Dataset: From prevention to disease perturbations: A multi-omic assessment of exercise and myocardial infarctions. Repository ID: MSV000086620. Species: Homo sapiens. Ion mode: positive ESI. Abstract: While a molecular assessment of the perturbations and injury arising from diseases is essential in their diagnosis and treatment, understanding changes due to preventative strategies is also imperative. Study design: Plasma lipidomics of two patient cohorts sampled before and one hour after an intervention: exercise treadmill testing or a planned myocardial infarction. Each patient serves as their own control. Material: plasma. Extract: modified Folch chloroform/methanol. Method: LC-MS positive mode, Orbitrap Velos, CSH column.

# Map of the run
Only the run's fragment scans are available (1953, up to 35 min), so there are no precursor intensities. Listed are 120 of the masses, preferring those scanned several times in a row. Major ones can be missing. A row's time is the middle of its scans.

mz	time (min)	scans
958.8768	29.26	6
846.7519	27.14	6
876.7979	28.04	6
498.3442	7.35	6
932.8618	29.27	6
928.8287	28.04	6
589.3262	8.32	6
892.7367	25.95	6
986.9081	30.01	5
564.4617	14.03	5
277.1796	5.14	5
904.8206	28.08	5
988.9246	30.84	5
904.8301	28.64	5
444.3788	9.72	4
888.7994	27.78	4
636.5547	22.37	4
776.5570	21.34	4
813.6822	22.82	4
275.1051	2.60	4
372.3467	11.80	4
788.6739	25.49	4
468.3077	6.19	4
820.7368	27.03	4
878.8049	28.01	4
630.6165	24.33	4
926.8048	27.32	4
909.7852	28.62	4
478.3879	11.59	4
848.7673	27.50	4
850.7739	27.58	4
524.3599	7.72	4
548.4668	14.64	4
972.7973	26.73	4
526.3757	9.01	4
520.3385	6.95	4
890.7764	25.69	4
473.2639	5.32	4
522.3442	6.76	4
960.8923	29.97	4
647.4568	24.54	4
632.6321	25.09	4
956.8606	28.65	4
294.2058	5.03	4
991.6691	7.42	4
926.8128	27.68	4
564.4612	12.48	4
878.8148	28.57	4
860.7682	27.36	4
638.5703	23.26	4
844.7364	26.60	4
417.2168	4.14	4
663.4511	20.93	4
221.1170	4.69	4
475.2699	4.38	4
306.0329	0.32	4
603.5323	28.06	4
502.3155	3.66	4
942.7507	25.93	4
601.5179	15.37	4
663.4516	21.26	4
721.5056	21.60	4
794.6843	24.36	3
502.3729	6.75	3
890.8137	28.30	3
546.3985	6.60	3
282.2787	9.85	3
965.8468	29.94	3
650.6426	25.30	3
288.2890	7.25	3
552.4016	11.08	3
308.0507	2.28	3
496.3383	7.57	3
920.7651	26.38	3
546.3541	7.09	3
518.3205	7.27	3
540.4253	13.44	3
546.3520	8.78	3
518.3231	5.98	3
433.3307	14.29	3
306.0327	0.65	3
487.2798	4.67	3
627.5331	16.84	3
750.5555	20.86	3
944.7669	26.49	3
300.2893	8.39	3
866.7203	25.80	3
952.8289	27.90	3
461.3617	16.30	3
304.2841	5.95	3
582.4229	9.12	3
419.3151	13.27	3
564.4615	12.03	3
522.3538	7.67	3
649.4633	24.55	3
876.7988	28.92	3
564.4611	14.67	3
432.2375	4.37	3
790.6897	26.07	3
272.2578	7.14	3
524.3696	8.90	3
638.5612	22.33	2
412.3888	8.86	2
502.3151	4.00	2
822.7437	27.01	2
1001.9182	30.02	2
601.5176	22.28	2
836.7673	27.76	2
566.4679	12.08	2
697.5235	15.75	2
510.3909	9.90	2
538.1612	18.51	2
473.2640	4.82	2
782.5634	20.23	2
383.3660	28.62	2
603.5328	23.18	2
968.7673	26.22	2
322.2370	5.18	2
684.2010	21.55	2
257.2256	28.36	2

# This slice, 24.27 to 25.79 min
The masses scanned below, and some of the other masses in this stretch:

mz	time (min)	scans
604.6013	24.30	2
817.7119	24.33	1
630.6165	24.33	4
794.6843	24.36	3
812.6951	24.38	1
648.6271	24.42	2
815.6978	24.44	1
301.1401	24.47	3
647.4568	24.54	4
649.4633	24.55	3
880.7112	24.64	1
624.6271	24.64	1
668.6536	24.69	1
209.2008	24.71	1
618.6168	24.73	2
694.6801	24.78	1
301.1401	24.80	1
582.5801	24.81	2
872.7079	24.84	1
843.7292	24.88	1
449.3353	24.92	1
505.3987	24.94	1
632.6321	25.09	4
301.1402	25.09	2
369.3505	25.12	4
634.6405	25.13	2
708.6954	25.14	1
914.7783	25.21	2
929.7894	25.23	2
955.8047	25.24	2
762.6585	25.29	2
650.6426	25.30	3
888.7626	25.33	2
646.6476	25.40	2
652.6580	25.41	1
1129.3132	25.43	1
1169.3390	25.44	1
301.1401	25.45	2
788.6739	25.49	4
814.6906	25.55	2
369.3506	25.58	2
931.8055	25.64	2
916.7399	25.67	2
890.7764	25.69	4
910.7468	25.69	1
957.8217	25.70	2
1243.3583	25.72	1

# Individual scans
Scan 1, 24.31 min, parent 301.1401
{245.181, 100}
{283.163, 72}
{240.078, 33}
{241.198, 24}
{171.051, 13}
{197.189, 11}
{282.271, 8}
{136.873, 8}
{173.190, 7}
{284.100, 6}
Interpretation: Tentative composition C16H22NaO4+. This scan alone may not settle the call.

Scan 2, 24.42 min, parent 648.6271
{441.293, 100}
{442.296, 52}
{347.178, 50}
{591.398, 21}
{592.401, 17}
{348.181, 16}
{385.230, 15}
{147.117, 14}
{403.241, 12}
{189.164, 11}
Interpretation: The ion is C42H82NO3+. This scan alone may not settle the call.

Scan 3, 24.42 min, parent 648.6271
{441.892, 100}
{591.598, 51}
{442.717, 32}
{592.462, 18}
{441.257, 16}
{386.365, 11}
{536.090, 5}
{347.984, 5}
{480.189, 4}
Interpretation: Reads as inorganic or metal-containing ion. Estimated probability 0.65.

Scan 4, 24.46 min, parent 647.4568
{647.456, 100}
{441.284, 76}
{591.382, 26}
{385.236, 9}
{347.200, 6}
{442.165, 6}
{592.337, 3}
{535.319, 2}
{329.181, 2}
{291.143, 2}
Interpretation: The ion is C42H64O3P+. This scan alone may not settle the call. Some main peaks are unassigned, so the spectrum may be mixed.

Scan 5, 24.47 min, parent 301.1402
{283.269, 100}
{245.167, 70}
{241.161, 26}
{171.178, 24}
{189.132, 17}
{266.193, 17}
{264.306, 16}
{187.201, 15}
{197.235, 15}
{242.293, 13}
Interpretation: Tentative composition C16H22NaO4+. This scan alone may not settle the call.

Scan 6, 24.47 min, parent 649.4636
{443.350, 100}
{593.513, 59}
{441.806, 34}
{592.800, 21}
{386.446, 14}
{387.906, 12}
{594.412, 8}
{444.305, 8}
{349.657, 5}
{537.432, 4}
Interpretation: Tentative composition C42H64O3P+. What was isolated is the M+2 isotope of that ion.

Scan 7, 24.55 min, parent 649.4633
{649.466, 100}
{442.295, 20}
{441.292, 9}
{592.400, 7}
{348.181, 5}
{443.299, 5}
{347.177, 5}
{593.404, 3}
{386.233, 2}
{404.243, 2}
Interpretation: Tentative composition C42H64O3P+. What was isolated is the M+2 isotope of that ion.

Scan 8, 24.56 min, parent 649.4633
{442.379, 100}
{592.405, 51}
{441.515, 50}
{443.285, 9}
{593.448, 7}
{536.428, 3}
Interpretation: Tentative composition C42H64O3P+. What was isolated is the M+2 isotope of that ion.

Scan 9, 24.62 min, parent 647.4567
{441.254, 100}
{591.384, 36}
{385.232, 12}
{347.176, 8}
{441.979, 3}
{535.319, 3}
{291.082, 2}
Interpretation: Tentatively Irgafos 168, CC(C)(C)c1ccc(OP(Oc2ccc(C(C)(C)C)cc2C(C)(C)C)Oc2ccc(C(C)(C)C)cc2C(C)(C)C)c(C(C)(C)C)c1 (C42H63O3P, [M+H]+). Estimated probability 0.65. Likely class: Benzene and substituted derivatives. This scan alone may not settle the call.
Chance of each structure for C42H63O3P [M+H]+: Irgafos 168, CC(C)(C)c1ccc(OP(Oc2ccc(C(C)(C)C)cc2C(C)(C)C)Oc2ccc(C(C)(C)C)cc2C(C)(C)C)c(C(C)(C)C)c1 (0.65); tris(2,4-dibutylphenyl) phosphite, CCCCc1ccc(OP(Oc2ccc(CCCC)cc2CCCC)Oc2ccc(CCCC)cc2CCCC)c(CCCC)c1 (0.03); not listed (0.32)

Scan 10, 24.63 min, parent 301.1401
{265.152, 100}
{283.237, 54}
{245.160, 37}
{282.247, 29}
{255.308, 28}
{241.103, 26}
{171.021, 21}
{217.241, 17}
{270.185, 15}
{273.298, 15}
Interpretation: Tentative composition C16H22NaO4+. This scan alone may not settle the call.

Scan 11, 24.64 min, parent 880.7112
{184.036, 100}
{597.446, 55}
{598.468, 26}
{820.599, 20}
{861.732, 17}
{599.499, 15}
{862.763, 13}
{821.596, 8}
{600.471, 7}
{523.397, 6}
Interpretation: Tentative composition C52H99NO7P+. This scan alone may not settle the call.

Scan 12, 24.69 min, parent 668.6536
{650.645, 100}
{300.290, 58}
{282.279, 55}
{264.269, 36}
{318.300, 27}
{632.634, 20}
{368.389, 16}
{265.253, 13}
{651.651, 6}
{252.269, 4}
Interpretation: Mass differences fit H2O to 650.645, 2 H2O to 632.634. Likely the lipid Cer 42:0;O3 (C42H85NO4, [M+H]+). Estimated probability 0.74.

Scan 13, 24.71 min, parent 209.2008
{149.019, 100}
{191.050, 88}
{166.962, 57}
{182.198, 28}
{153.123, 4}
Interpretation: The ion is C13H25N2+. This scan alone may not settle the call. Some main peaks are unassigned, so the spectrum may be mixed.

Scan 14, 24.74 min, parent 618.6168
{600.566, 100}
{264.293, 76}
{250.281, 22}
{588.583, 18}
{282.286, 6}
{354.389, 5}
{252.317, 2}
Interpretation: The ion is C41H80NO2+. This scan alone may not settle the call. Some main peaks are unassigned, so the spectrum may be mixed.

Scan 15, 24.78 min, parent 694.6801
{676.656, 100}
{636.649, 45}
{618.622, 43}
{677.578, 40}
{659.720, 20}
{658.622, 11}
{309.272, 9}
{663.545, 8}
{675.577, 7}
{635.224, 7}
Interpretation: Reads as inorganic or metal-containing ion. Estimated probability 0.65.

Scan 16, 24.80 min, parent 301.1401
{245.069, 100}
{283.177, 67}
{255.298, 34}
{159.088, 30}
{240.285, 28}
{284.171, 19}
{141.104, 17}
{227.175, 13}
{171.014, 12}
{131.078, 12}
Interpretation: Tentative composition C16H22NaO4+. This scan alone may not settle the call.

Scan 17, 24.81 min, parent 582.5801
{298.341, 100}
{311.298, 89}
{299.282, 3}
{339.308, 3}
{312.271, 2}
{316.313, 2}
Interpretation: The ion is C37H76NO3+. This scan alone may not settle the call.

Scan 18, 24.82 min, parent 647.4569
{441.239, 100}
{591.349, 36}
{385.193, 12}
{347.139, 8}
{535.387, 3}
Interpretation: The ion is C42H64O3P+. This scan alone may not settle the call.

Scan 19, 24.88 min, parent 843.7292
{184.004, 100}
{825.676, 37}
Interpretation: Tentative composition C49H100N2O6P+.

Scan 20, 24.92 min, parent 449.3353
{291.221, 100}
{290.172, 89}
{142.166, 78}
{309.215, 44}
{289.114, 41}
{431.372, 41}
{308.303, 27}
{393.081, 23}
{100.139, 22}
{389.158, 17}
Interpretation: Tentative composition C26H45N2O4+. This scan alone may not settle the call. Some main peaks are unassigned, so the spectrum may be mixed.

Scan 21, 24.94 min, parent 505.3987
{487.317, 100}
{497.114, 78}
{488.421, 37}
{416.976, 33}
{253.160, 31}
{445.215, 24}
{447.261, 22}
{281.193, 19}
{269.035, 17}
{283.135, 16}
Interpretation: Tentative composition C30H53N2O4+. This scan alone may not settle the call. Some main peaks are unassigned, so the spectrum may be mixed.

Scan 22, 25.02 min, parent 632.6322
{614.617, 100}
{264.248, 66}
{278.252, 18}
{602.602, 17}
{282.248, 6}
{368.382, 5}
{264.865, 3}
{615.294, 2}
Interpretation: Tentative composition C42H82NO2+. This scan alone may not settle the call.

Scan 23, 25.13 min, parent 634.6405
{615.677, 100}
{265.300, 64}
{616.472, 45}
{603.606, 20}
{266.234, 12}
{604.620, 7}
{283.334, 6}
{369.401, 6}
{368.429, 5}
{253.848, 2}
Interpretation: Tentative composition C42H82NO2+. What was isolated is the M+2 isotope of that ion.

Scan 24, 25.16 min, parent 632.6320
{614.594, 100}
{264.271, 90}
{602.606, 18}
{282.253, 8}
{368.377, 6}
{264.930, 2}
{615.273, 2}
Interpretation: Reads as inorganic or metal-containing ion. This scan alone may not settle the call. Estimated probability 0.78.

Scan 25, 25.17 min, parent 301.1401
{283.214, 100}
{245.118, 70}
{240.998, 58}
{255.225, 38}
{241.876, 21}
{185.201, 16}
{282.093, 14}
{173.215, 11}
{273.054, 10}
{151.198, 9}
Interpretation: Tentative composition C16H22NaO4+.

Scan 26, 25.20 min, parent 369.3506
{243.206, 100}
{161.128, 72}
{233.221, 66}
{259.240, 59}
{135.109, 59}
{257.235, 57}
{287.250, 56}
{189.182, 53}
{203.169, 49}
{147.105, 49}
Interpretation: Tentative composition C27H45+. This scan alone may not settle the call. Some main peaks are unassigned, so the spectrum may be mixed.

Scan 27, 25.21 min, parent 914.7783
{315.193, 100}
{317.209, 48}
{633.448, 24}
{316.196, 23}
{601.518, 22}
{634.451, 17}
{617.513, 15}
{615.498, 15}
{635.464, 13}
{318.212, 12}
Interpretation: Tentative composition C57H104NO7+.

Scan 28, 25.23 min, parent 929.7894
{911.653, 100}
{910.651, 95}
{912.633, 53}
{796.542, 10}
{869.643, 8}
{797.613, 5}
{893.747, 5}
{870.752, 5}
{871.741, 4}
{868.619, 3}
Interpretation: Tentative composition C57H105N2O7+. This ion alone may not settle the call.

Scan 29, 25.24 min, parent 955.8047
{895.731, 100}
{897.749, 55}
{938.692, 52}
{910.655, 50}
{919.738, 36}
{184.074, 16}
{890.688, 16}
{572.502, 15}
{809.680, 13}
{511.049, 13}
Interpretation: Tentative composition C59H107N2O7+. This ion alone may not settle the call.

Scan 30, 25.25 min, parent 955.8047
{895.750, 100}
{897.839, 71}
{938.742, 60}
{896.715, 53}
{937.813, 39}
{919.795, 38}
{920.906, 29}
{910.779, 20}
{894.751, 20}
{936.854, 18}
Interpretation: Tentative composition C59H107N2O7+. This ion alone may not settle the call.

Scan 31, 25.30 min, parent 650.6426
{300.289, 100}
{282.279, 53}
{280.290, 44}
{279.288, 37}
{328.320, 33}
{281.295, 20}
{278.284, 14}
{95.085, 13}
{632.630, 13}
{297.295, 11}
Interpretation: Ion C42H84NO3+, likely [M+H]+ of C42H83NO3; structure open. This scan alone may not settle the call. Estimated probability 0.75.

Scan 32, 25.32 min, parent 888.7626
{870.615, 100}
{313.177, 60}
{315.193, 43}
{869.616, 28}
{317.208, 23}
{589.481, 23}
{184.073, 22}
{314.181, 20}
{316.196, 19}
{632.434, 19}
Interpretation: Tentative composition C55H102NO7+. This scan alone may not settle the call.

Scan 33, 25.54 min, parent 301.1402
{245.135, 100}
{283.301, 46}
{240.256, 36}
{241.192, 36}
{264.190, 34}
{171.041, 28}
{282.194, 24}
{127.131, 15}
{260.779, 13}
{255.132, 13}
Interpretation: Tentative composition C16H22NaO4+. This scan alone may not settle the call.

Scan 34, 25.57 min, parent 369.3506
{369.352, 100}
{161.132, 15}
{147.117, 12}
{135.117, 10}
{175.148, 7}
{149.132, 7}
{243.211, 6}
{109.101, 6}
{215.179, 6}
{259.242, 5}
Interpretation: The ion is C27H45+. Estimated probability 1.00. Likely class: Steroids and steroid derivatives.

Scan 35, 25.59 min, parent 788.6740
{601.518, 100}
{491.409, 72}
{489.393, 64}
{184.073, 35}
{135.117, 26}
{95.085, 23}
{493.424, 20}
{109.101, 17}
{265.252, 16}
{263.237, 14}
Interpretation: [M+NH4]+ of TG 46:4, C49H86O6 (rule-based lipid annotation).

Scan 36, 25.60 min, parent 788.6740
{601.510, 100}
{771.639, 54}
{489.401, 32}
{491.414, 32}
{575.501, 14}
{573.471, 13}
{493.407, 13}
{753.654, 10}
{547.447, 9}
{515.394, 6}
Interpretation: The ion is C49H90NO6+.

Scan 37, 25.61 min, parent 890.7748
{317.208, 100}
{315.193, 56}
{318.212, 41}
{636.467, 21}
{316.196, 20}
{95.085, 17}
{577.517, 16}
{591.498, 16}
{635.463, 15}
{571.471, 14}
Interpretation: Tentative composition C55H104NO7+.

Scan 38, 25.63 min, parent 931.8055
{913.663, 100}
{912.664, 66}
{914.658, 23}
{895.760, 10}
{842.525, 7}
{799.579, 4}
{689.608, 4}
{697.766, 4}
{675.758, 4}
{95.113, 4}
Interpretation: Tentative composition C57H107N2O7+. This ion alone may not settle the call.

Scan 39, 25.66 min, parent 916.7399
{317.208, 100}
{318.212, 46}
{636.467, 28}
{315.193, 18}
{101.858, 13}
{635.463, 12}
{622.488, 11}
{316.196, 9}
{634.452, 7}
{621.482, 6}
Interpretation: Tentative composition C59H98NO6+.

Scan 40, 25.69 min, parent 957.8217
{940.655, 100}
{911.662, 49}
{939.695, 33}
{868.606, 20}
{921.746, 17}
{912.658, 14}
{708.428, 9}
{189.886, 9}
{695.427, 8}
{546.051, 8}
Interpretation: Tentative composition C59H109N2O7+. This ion alone may not settle the call. Some main peaks are unassigned, so the spectrum may be mixed.

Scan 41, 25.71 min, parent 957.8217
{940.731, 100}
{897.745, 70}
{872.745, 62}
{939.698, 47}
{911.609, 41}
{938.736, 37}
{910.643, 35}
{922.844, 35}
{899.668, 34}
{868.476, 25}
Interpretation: Tentative composition C59H109N2O7+. This ion alone may not settle the call.

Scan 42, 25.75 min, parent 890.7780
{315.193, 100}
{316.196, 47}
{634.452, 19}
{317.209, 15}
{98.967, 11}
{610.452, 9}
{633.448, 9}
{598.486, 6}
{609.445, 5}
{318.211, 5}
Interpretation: Tentative composition C55H104NO7+. This scan alone may not settle the call.

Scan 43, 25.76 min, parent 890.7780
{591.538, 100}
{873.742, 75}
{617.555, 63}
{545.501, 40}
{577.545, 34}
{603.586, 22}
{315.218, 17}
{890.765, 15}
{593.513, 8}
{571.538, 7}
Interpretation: Tentative composition C55H104NO7+. This scan alone may not settle the call.

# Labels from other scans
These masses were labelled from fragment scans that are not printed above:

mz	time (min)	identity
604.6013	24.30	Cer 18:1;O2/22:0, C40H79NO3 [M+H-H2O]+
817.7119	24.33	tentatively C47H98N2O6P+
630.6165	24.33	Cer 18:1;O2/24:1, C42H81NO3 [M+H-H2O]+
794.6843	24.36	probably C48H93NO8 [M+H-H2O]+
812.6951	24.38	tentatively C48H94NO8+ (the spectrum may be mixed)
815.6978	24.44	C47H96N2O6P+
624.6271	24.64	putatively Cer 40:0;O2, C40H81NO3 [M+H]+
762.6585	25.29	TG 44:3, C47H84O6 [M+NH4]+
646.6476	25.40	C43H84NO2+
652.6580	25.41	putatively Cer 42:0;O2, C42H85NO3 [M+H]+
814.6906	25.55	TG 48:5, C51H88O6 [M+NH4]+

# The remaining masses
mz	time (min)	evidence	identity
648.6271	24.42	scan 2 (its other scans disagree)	probably C42H82NO3+
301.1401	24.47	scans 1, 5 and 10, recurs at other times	tentatively C16H22NaO4+ (perhaps background, or a peak's tail)
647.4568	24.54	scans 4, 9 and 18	tentatively Irgafos 168, C42H63O3P [M+H]+, usually a lab contaminant
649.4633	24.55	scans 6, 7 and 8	perhaps an isotope peak of C42H64O3P+
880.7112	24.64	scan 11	tentatively C52H99NO7P+
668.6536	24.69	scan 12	likely Cer 42:0;O3, C42H85NO4 [M+H]+
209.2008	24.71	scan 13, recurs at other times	probably C13H25N2+ (the spectrum may be mixed) (perhaps background, or a peak's tail)
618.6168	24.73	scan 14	probably C41H80NO2+ (the spectrum may be mixed)
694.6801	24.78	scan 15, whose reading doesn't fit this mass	unlabelled
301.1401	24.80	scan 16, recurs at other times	tentatively C16H22NaO4+ (perhaps background, or a peak's tail)
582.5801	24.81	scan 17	probably C37H76NO3+
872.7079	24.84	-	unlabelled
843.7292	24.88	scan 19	tentatively C49H100N2O6P+
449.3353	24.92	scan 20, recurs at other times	tentatively C26H45N2O4+ (the spectrum may be mixed) (perhaps background, or a peak's tail)
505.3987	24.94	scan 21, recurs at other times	tentatively C30H53N2O4+ (the spectrum may be mixed) (perhaps background, or a peak's tail)
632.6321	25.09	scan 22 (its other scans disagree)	tentatively C42H82NO2+
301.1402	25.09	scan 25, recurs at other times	tentatively C16H22NaO4+ (perhaps background, or a peak's tail)
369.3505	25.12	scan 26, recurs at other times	tentatively C27H45+ (the spectrum may be mixed) (perhaps background, or a peak's tail)
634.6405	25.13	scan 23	perhaps an isotope peak of C42H82NO2+
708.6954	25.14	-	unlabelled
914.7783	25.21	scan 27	tentatively C57H104NO7+
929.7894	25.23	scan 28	tentatively C57H105N2O7+
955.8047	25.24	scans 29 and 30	tentatively C59H107N2O7+
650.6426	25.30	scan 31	probably C42H83NO3 [M+H]+
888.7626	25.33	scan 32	tentatively C55H102NO7+
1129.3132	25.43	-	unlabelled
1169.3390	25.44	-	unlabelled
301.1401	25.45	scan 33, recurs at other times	tentatively C16H22NaO4+ (perhaps background, or a peak's tail)
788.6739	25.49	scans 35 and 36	TG 46:4, C49H86O6 [M+NH4]+
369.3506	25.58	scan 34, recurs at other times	C27H45+ (perhaps background, or a peak's tail)
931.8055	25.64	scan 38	tentatively C57H107N2O7+
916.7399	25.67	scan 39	tentatively C59H98NO6+
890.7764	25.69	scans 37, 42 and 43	tentatively C55H104NO7+
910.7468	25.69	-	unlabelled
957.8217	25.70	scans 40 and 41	tentatively C59H109N2O7+ (the spectrum may be mixed)
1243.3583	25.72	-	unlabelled